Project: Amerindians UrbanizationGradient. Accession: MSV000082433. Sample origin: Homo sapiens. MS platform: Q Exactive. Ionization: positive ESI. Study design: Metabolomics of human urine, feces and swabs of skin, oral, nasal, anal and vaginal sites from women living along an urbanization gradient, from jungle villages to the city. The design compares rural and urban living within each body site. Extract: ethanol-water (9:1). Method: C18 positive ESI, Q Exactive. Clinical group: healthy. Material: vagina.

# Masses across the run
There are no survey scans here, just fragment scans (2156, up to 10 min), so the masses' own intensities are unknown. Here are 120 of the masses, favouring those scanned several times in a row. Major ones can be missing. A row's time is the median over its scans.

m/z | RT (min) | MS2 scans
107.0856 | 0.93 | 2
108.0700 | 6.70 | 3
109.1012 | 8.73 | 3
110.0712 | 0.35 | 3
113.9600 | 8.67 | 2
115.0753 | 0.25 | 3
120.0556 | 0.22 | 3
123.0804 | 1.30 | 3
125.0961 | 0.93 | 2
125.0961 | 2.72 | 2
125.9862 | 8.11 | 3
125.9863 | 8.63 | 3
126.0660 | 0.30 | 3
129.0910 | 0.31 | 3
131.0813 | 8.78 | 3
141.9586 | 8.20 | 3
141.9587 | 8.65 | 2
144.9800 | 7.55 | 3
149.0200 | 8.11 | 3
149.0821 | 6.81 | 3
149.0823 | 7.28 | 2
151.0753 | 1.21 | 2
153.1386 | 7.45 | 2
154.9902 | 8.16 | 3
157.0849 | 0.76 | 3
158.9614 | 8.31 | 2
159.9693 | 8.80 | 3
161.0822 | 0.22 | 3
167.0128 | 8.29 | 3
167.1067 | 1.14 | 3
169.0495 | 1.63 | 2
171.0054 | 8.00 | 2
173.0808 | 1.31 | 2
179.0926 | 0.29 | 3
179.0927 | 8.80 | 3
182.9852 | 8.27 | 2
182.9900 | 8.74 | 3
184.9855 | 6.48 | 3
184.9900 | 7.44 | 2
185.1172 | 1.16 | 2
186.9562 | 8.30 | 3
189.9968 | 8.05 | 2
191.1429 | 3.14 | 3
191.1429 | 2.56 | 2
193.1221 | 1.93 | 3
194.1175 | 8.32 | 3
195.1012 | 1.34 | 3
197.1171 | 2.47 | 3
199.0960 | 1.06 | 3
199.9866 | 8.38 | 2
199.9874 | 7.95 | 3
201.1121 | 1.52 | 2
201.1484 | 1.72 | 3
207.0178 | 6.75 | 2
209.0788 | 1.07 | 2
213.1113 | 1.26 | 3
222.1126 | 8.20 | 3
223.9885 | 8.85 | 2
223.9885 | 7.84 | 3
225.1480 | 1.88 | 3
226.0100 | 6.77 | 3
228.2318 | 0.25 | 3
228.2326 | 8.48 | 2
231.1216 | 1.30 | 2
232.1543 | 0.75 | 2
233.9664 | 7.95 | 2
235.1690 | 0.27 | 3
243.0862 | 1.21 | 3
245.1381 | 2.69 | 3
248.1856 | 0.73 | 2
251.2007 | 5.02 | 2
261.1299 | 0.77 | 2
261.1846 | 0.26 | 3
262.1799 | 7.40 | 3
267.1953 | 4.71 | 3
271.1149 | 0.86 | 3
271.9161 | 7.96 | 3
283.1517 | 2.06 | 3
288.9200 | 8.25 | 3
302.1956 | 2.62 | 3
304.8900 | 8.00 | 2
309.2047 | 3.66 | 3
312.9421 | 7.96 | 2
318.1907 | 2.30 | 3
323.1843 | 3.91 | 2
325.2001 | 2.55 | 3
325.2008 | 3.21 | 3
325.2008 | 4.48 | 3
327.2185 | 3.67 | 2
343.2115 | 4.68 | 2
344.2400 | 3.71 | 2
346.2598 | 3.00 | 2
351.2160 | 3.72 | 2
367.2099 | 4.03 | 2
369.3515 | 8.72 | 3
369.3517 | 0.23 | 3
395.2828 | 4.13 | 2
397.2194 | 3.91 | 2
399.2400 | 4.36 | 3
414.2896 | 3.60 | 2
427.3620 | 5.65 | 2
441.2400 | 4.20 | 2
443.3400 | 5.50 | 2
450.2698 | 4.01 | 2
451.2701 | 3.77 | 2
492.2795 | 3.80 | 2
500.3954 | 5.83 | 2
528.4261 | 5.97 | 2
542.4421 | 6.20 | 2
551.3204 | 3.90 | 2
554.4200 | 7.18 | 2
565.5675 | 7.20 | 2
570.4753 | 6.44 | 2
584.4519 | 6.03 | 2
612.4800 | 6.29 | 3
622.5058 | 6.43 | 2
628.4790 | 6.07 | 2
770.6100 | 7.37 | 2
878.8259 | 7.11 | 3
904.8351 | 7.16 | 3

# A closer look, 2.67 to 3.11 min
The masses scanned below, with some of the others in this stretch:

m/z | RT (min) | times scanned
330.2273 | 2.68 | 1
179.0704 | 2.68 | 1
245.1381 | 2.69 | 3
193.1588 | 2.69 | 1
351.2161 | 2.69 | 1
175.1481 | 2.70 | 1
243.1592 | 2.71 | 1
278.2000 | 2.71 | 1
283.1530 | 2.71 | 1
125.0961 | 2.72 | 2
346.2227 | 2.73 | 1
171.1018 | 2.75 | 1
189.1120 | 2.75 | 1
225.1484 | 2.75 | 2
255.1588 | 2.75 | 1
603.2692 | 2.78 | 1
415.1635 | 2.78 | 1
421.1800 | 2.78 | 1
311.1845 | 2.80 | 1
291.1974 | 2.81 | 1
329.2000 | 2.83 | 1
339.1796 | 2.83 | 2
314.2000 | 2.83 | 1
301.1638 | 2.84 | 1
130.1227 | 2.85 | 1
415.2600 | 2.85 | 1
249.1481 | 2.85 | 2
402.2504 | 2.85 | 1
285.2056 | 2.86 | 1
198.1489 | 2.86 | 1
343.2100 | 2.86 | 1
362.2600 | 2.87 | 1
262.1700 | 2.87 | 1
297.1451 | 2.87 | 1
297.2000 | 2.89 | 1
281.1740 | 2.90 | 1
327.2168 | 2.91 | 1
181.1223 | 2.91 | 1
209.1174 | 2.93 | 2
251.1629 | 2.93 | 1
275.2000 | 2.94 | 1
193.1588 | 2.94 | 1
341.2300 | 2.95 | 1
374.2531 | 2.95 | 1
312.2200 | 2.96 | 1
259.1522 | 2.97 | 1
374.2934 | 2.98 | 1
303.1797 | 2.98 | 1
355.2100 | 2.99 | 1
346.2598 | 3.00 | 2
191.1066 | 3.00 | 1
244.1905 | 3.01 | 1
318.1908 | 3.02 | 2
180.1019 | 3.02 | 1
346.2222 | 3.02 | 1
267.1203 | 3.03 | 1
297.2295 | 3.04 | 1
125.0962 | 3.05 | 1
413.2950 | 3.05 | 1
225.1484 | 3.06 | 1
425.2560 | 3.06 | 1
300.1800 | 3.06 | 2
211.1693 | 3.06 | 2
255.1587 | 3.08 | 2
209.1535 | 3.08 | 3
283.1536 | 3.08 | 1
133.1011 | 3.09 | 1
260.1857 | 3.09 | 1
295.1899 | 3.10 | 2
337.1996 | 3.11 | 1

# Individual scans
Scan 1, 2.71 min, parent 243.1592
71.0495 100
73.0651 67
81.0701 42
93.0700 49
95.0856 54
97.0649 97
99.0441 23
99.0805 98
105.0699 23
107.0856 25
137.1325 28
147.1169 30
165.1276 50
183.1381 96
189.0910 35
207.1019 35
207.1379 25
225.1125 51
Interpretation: Likely formula C13H22O4 ([M+H]+, ion C13H23O4+). Estimated probability 0.89.
Peaks:
- m/z 71.0495 C4H7O+
- m/z 73.0651 C4H9O+
- m/z 81.0701 C6H9+
- m/z 93.0700 C7H9+
- m/z 95.0856 C7H11+
- m/z 97.0649 C6H9O+
- m/z 99.0441 C5H7O2+
- m/z 99.0805 C6H11O+
- m/z 105.0699 C8H9+
- m/z 107.0856 C8H11+
- m/z 137.1325 C10H17+
- m/z 147.1169 C11H15+
- m/z 165.1276 C11H17O+
- m/z 183.1381 C11H19O2+
- m/z 207.1379 C13H19O2+

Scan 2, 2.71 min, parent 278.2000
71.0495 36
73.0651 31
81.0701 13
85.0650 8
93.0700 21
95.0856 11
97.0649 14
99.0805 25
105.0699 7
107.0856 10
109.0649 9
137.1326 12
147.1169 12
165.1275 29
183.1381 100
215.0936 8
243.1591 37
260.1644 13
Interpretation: Fragments with one fitting formula: 99.0805 C6H11O+, 85.0650 C5H9O+, 73.0651 C4H9O+, 71.0495 C4H7O+.

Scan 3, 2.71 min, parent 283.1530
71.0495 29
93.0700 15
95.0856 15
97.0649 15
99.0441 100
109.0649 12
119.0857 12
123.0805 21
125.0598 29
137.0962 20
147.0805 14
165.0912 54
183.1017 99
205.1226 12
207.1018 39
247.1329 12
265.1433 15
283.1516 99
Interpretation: Losses from the precursor: H2O to 265.1433, 2 H2O to 247.1329, C6H10O4 to 137.0962. Candidate ion formulas, none certain: C15H23O5+ 0.89. If C15H23O5+: assigned ions: 265.1433 C15H21O4+, 247.1329 C15H19O3+, 207.1018 C12H15O3+, 205.1226 C13H17O2+, 183.1017 C10H15O3+, 165.0912 C10H13O2+, 147.0805 C10H11O+, 137.0962 C9H13O+, 125.0598 C7H9O2+, 119.0857 C9H11+, 109.0649 C7H9O+, 99.0441 C5H7O2+, 97.0649 C6H9O+, 95.0856 C7H11+, 93.0700 C7H9+, 71.0495 C4H7O+.

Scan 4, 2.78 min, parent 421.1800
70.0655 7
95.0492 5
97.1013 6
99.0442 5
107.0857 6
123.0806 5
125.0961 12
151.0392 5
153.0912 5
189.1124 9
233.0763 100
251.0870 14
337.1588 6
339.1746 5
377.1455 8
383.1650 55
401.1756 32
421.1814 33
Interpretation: Losses from the precursor: HF to 401.1756. Fragments with one fitting formula: 107.0857 C8H11+, 99.0442 C5H7O2+, 97.1013 C7H13+, 70.0655 C4H8N+.

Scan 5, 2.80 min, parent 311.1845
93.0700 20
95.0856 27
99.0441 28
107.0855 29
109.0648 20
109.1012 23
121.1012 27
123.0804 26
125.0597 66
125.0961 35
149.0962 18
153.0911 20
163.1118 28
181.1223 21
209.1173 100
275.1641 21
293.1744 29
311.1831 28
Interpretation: Ion formula probably C17H27O5+. A better scan would help confirm this. Estimated probability 0.74.
Peaks:
- m/z 93.0700 C7H9+
- m/z 95.0856 C7H11+
- m/z 99.0441 C5H7O2+
- m/z 107.0855 C8H11+
- m/z 109.0648 C7H9O+
- m/z 109.1012 C8H13+
- m/z 125.0597 C7H9O2+
- m/z 153.0911 C9H13O2+
- m/z 163.1118 C11H15O+
- m/z 181.1223 C11H17O2+
- m/z 209.1173 C12H17O3+
- m/z 275.1641 C17H23O3+
- m/z 293.1744 C17H25O4+
- m/z 311.1831 C17H27O5+ (precursor)

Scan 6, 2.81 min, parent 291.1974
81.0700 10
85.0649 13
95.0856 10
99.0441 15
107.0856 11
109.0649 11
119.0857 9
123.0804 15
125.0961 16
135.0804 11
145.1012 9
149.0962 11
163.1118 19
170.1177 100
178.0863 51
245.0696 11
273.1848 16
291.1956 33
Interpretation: Ion formula probably C18H27O3+.

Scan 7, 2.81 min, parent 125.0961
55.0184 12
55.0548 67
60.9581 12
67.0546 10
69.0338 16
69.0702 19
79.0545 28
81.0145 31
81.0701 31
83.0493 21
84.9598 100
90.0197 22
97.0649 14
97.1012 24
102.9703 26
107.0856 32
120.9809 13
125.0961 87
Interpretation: The ion is C8H13O+. Estimated probability 0.99.
Peaks:
- m/z 55.0184 C3H3O+
- m/z 55.0548 C4H7+
- m/z 67.0546 C5H7+
- m/z 69.0338 C4H5O+
- m/z 69.0702 C5H9+
- m/z 79.0545 C6H7+
- m/z 81.0701 C6H9+
- m/z 83.0493 C5H7O+
- m/z 97.0649 C6H9O+
- m/z 97.1012 C7H13+
- m/z 107.0856 C8H11+

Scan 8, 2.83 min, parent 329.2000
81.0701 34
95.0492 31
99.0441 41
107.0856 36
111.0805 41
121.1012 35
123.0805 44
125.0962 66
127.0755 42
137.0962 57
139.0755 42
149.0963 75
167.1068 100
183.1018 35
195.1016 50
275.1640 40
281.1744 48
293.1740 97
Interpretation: Fragments with one fitting formula: 137.0962 C9H13O+, 127.0755 C7H11O2+, 111.0805 C7H11O+, 107.0856 C8H11+, 99.0441 C5H7O2+, 95.0492 C6H7O+, 81.0701 C6H9+.

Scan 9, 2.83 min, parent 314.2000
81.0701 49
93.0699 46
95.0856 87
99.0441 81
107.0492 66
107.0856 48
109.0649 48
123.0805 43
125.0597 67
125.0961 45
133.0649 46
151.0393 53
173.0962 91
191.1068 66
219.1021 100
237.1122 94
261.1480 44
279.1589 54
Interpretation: Fragments with one fitting formula: 109.0649 C7H9O+, 107.0856 C8H11+, 107.0492 C7H7O+, 99.0441 C5H7O2+, 95.0856 C7H11+, 93.0699 C7H9+, 81.0701 C6H9+.

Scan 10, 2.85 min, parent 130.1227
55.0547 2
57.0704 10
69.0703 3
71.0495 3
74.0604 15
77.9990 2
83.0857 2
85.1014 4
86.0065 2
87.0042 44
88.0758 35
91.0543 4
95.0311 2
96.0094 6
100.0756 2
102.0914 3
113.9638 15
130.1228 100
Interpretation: Likely formula C7H15NO ([M+H]+, ion C7H16NO+).

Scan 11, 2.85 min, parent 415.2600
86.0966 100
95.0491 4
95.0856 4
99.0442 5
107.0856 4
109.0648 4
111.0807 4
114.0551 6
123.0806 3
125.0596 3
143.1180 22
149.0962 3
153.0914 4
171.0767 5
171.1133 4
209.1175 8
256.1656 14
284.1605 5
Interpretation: Fragments with one fitting formula: 143.1180 C7H15N2O+, 114.0551 C5H8NO2+, 99.0442 C5H7O2+, 86.0966 C5H12N+. Possible markers: 86.0966 (leucine or isoleucine immonium). Candidate ion formulas, none certain: C24H35N2O4+ 0.22.

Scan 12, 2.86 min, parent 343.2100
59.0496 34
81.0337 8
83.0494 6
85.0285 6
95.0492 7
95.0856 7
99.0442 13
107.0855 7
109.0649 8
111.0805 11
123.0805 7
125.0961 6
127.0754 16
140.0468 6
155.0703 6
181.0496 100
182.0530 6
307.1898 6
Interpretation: Likely formula C18H30O6 ([M+H]+, ion C18H31O6+). Estimated probability 0.80.
Peaks:
- m/z 59.0496 C3H7O+
- m/z 81.0337 C5H5O+
- m/z 83.0494 C5H7O+
- m/z 85.0285 C4H5O2+
- m/z 95.0492 C6H7O+
- m/z 95.0856 C7H11+
- m/z 99.0442 C5H7O2+
- m/z 107.0855 C8H11+
- m/z 109.0649 C7H9O+
- m/z 111.0805 C7H11O+
- m/z 127.0754 C7H11O2+
- m/z 155.0703 C8H11O3+
- m/z 181.0496 C9H9O4+
- m/z 307.1898 C18H27O4+

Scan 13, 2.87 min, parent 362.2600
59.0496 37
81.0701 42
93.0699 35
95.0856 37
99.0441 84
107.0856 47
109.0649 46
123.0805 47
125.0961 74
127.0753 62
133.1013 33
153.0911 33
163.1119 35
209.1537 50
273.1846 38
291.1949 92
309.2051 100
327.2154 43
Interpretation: Fragments with one fitting formula: 109.0649 C7H9O+, 107.0856 C8H11+, 99.0441 C5H7O2+, 95.0856 C7H11+, 93.0699 C7H9+, 81.0701 C6H9+, 59.0496 C3H7O+.

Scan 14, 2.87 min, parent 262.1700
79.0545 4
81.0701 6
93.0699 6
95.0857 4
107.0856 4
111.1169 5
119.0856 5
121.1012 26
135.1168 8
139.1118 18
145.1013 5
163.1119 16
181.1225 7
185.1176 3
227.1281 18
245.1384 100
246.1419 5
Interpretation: Fragments with one fitting formula: 81.0701 C6H9+.

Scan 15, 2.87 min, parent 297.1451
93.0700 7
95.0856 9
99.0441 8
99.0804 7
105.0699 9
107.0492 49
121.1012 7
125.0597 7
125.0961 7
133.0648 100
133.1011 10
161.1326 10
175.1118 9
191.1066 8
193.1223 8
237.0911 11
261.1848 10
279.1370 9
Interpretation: Likely formula C14H20N2O5 ([M+H]+, ion C14H21N2O5+). A better scan would help confirm this. Estimated probability 0.77.
Peaks:
- m/z 93.0700 C7H9+
- m/z 95.0856 C7H11+
- m/z 99.0441 C5H7O2+
- m/z 99.0804 C6H11O+
- m/z 105.0699 C8H9+
- m/z 107.0492 C7H7O+
- m/z 125.0597 C7H9O2+
- m/z 133.0648 C9H9O+
- m/z 161.1326 C12H17+
- m/z 175.1118 C12H15O+
- m/z 191.1066 C12H15O2+
- m/z 193.1223 C12H17O2+

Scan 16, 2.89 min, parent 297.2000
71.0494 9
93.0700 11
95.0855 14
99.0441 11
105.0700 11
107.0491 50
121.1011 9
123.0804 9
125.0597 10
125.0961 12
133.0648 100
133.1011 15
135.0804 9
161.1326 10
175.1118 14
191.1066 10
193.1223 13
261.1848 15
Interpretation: Fragments with one fitting formula: 161.1326 C12H17+, 105.0700 C8H9+, 95.0855 C7H11+, 93.0700 C7H9+, 71.0494 C4H7O+. Candidate ion formulas, none certain: C16H29N2OS+ 0.16.

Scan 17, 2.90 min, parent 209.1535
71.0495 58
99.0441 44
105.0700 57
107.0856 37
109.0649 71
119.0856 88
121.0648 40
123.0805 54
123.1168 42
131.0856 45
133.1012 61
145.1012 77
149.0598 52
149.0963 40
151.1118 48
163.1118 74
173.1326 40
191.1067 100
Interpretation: Likely formula C13H20O2 ([M+H]+, ion C13H21O2+). Estimated probability 0.81.
Peaks:
- m/z 71.0495 C4H7O+
- m/z 99.0441 C5H7O2+
- m/z 105.0700 C8H9+
- m/z 107.0856 C8H11+
- m/z 109.0649 C7H9O+
- m/z 119.0856 C9H11+
- m/z 121.0648 C8H9O+
- m/z 123.1168 C9H15+
- m/z 131.0856 C10H11+
- m/z 145.1012 C11H13+
- m/z 151.1118 C10H15O+
- m/z 163.1118 C11H15O+
- m/z 173.1326 C13H17+

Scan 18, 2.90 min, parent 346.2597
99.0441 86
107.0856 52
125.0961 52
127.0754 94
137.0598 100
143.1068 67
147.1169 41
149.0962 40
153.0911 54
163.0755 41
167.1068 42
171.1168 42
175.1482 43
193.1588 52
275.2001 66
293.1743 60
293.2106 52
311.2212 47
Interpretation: Likely formula C18H32O5 ([M+NH4]+, ion C18H36NO5+). Estimated probability 0.88.
Peaks:
- m/z 99.0441 C5H7O2+
- m/z 107.0856 C8H11+
- m/z 127.0754 C7H11O2+
- m/z 137.0598 C8H9O2+
- m/z 143.1068 C8H15O2+
- m/z 147.1169 C11H15+
- m/z 153.0911 C9H13O2+
- m/z 163.0755 C10H11O2+
- m/z 167.1068 C10H15O2+
- m/z 171.1168 C13H15+
- m/z 175.1482 C13H19+
- m/z 275.2001 C18H27O2+
- m/z 293.2106 C18H29O3+
- m/z 311.2212 C18H31O4+

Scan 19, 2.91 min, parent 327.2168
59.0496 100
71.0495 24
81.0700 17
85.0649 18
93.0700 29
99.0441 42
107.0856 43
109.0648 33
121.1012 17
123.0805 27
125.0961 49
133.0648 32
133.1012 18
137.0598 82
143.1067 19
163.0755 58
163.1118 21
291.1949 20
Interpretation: Likely formula C18H30O5 ([M+H]+, ion C18H31O5+). Estimated probability 0.82.
Peaks:
- m/z 59.0496 C3H7O+
- m/z 71.0495 C4H7O+
- m/z 81.0700 C6H9+
- m/z 85.0649 C5H9O+
- m/z 93.0700 C7H9+
- m/z 99.0441 C5H7O2+
- m/z 107.0856 C8H11+
- m/z 109.0648 C7H9O+
- m/z 133.0648 C9H9O+
- m/z 137.0598 C8H9O2+
- m/z 143.1067 C8H15O2+
- m/z 163.0755 C10H11O2+
- m/z 163.1118 C11H15O+
- m/z 291.1949 C18H27O3+

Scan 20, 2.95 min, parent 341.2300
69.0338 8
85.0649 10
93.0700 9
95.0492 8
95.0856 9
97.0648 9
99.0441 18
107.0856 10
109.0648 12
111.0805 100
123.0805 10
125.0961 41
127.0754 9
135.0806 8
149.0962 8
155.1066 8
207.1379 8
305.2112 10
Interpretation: Ion formula probably C19H33O5+. Another ion of the same compound would help confirm this. Estimated probability 0.61.
Peaks:
- m/z 69.0338 C4H5O+
- m/z 85.0649 C5H9O+
- m/z 93.0700 C7H9+
- m/z 95.0492 C6H7O+
- m/z 95.0856 C7H11+
- m/z 97.0648 C6H9O+
- m/z 99.0441 C5H7O2+
- m/z 107.0856 C8H11+
- m/z 109.0648 C7H9O+
- m/z 111.0805 C7H11O+
- m/z 127.0754 C7H11O2+
- m/z 155.1066 C9H15O2+
- m/z 207.1379 C13H19O2+
- m/z 305.2112 C19H29O3+

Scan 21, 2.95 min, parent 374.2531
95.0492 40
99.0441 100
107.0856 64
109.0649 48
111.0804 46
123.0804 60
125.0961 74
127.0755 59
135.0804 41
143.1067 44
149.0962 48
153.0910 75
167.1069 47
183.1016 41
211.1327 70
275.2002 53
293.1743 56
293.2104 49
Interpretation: Likely formula C19H32O6 ([M+NH4]+, ion C19H36NO6+). Estimated probability 0.94.
Peaks:
- m/z 95.0492 C6H7O+
- m/z 99.0441 C5H7O2+
- m/z 107.0856 C8H11+
- m/z 109.0649 C7H9O+
- m/z 111.0804 C7H11O+
- m/z 127.0755 C7H11O2+
- m/z 143.1067 C8H15O2+
- m/z 153.0910 C9H13O2+
- m/z 167.1069 C10H15O2+
- m/z 183.1016 C10H15O3+
- m/z 211.1327 C12H19O3+
- m/z 275.2002 C18H27O2+
- m/z 293.1743 C17H25O4+
- m/z 293.2104 C18H29O3+

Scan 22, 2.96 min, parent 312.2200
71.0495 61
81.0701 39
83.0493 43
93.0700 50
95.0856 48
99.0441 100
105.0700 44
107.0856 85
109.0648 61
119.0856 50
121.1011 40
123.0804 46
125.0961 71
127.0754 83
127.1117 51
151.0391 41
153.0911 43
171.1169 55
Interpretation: Fragments with one fitting formula: 119.0856 C9H11+, 107.0856 C8H11+, 105.0700 C8H9+, 99.0441 C5H7O2+, 95.0856 C7H11+, 93.0700 C7H9+, 83.0493 C5H7O+, 81.0701 C6H9+, 71.0495 C4H7O+.

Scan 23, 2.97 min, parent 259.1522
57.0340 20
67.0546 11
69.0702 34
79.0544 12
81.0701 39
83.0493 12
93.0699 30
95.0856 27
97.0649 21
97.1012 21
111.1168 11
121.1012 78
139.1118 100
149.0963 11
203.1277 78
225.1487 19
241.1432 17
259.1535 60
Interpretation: Likely formula C13H22O5 ([M+H]+, ion C13H23O5+). Estimated probability 0.78.
Peaks:
- m/z 57.0340 C3H5O+
- m/z 67.0546 C5H7+
- m/z 69.0702 C5H9+
- m/z 79.0544 C6H7+
- m/z 81.0701 C6H9+
- m/z 83.0493 C5H7O+
- m/z 93.0699 C7H9+
- m/z 95.0856 C7H11+
- m/z 97.0649 C6H9O+
- m/z 97.1012 C7H13+
- m/z 111.1168 C8H15+
- m/z 139.1118 C9H15O+
- m/z 203.1277 C10H19O4+
- m/z 241.1432 C13H21O4+
- m/z 259.1535 C13H23O5+ (precursor)
Ranked candidates for C13H22O5 [M+H]+:
- 9% 10-(oxiran-2-ylmethoxy)-10-oxodecanoic acid, O=C(O)CCCCCCCCC(=O)OCC1CO1
- 3% O=C1CCCCCCCCC(=O)OCC(O)CO1 (in silico)
- 88% other

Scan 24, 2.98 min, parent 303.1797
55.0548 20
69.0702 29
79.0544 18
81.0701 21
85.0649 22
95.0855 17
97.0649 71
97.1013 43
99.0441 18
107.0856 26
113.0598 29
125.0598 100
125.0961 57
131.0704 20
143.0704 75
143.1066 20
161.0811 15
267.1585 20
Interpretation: The ion is C15H27O6+. Estimated probability 0.99.
Peaks:
- m/z 55.0548 C4H7+
- m/z 69.0702 C5H9+
- m/z 79.0544 C6H7+
- m/z 81.0701 C6H9+
- m/z 85.0649 C5H9O+
- m/z 95.0855 C7H11+
- m/z 97.0649 C6H9O+
- m/z 97.1013 C7H13+
- m/z 99.0441 C5H7O2+
- m/z 107.0856 C8H11+
- m/z 113.0598 C6H9O2+
- m/z 125.0598 C7H9O2+
- m/z 131.0704 C6H11O3+
- m/z 143.0704 C7H11O3+
- m/z 143.1066 C8H15O2+
- m/z 161.0811 C7H13O4+
- m/z 267.1585 C15H23O4+

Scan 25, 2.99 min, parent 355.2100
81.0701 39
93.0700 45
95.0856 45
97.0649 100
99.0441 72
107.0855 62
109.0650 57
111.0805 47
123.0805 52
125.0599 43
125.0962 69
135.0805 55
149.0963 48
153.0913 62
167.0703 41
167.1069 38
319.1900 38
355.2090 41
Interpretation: Losses from the precursor: 2 H2O to 319.1900. Fragments with one fitting formula: 125.0599 C7H9O2+, 109.0650 C7H9O+, 107.0855 C8H11+, 99.0441 C5H7O2+, 97.0649 C6H9O+, 95.0856 C7H11+, 93.0700 C7H9+, 81.0701 C6H9+.

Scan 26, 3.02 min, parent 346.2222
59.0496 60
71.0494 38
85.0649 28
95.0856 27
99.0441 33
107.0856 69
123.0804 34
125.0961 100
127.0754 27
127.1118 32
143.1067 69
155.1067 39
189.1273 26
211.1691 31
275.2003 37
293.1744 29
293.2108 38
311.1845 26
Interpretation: Likely formula C17H28O6 ([M+NH4]+, ion C17H32NO6+). Estimated probability 0.85.
Peaks:
- m/z 59.0496 C3H7O+
- m/z 71.0494 C4H7O+
- m/z 85.0649 C5H9O+
- m/z 95.0856 C7H11+
- m/z 99.0441 C5H7O2+
- m/z 107.0856 C8H11+
- m/z 127.0754 C7H11O2+
- m/z 127.1118 C8H15O+
- m/z 143.1067 C8H15O2+
- m/z 155.1067 C9H15O2+
- m/z 189.1273 C13H17O+
- m/z 211.1691 C13H23O2+
- m/z 293.1744 C17H25O4+
- m/z 311.1845 C17H27O5+

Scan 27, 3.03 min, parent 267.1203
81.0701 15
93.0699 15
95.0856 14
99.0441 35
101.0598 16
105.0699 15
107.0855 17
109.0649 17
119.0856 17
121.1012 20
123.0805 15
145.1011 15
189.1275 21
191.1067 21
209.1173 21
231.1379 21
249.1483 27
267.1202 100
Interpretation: Likely formula C12H20O5 ([M+Na]+, ion C12H20NaO5+). Estimated probability 0.86.
Peaks:
- m/z 81.0701 C6H9+
- m/z 93.0699 C7H9+
- m/z 95.0856 C7H11+
- m/z 99.0441 C5H7O2+
- m/z 101.0598 C5H9O2+
- m/z 105.0699 C8H9+
- m/z 107.0855 C8H11+
- m/z 109.0649 C7H9O+
- m/z 119.0856 C9H11+
- m/z 145.1011 C11H13+
- m/z 191.1067 C12H15O2+
- m/z 209.1173 C12H17O3+
- m/z 267.1202 C12H20NaO5+ (precursor)

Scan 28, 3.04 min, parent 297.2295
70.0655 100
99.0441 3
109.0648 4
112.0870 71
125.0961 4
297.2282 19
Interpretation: Fragments with one fitting formula: 112.0870 C5H10N3+, 70.0655 C4H8N+. Possible markers: 70.0655 (proline immonium).

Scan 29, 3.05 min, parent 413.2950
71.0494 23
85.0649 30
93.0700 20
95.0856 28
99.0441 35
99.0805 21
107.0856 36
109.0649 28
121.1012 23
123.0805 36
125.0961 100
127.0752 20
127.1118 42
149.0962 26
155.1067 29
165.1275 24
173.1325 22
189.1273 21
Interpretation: Fragments with one fitting formula: 173.1325 C13H17+, 109.0649 C7H9O+, 107.0856 C8H11+, 99.0805 C6H11O+, 99.0441 C5H7O2+, 95.0856 C7H11+, 93.0700 C7H9+, 85.0649 C5H9O+, 71.0494 C4H7O+.

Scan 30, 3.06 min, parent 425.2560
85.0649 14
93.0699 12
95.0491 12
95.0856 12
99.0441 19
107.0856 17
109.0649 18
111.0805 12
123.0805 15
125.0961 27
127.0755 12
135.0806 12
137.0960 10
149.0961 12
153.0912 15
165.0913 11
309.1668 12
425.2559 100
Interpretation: Fragments with one fitting formula: 127.0755 C7H11O2+, 109.0649 C7H9O+, 107.0856 C8H11+, 95.0856 C7H11+, 93.0699 C7H9+, 85.0649 C5H9O+. Candidate ion formulas, none certain: C22H38N2O4P+ 0.12.

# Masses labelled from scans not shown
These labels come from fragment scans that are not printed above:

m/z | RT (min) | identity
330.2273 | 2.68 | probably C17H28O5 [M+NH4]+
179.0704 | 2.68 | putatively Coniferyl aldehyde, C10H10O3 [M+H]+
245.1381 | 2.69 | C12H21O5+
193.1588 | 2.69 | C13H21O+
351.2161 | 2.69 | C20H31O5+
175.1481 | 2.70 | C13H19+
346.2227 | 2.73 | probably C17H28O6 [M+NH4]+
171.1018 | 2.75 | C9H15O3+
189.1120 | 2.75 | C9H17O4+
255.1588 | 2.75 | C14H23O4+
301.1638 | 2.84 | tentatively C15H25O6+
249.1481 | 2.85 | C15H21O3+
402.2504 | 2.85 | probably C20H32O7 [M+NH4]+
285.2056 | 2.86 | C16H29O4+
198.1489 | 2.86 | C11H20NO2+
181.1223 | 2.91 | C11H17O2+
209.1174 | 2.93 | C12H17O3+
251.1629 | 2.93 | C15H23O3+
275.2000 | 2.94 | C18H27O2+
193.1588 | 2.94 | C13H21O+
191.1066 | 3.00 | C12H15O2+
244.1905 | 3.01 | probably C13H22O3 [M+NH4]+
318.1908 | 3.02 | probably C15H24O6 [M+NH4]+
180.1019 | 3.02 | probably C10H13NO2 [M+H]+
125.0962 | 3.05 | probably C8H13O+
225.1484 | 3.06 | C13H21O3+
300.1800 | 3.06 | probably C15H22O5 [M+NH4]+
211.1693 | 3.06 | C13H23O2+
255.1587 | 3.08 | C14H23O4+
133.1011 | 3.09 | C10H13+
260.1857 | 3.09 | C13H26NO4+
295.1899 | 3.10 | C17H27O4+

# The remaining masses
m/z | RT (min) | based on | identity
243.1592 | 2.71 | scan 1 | probably C13H22O4 [M+H]+
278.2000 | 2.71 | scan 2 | unknown
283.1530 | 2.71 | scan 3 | unknown
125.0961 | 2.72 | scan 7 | C8H13O+
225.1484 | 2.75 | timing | probably [M+H-H2O]+ of the molecule that gives 243.1592 (C13H22O4)
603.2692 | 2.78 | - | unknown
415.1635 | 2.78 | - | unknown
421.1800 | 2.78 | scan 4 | unknown
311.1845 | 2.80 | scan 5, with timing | probably [M+H-H2O]+ of the molecule that gives 346.2227 (C17H28O6)
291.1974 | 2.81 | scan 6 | tentatively C18H27O3+
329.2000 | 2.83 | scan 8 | unknown
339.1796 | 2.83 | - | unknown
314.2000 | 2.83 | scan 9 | unknown
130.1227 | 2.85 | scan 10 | probably C7H15NO [M+H]+
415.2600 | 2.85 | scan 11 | unknown
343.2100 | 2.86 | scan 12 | probably C18H30O6 [M+H]+
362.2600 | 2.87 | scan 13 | unknown
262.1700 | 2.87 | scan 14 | unknown
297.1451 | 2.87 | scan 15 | probably C14H20N2O5 [M+H]+
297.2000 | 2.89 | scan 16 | unknown
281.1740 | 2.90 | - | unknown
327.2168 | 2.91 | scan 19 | probably C18H30O5 [M+H]+
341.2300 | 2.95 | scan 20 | tentatively C19H33O5+
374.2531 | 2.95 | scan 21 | probably C19H32O6 [M+NH4]+
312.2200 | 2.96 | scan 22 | unknown
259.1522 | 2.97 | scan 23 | probably C13H22O5 [M+H]+
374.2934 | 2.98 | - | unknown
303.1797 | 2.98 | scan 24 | C15H27O6+
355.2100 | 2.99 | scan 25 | unknown
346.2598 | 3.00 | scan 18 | probably C18H32O5 [M+NH4]+
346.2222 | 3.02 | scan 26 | probably C17H28O6 [M+NH4]+
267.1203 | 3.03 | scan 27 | probably C12H20O5 [M+Na]+
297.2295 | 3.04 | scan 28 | unknown
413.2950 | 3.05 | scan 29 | unknown
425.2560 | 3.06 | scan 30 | unknown
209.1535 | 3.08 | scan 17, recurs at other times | probably C13H20O2 [M+H]+ (perhaps background, or a peak's tail)
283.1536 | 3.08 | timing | probably [M+H-H2O]+ of the molecule that gives 318.1908 (C15H24O6)
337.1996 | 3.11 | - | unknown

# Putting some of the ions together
- At 2.71 min, 2 masses probably come from one molecule, C13H22O4: 243.1592 [M+H]+ and 225.1484 [M+H-H2O]+.
- At 2.73 min, 2 masses probably come from one molecule, C17H28O6: 346.2227 [M+NH4]+ and 311.1845 [M+H-H2O]+.
- At 3.02 min, 2 masses probably come from one molecule, C15H24O6: 318.1908 [M+NH4]+ and 283.1536 [M+H-H2O]+.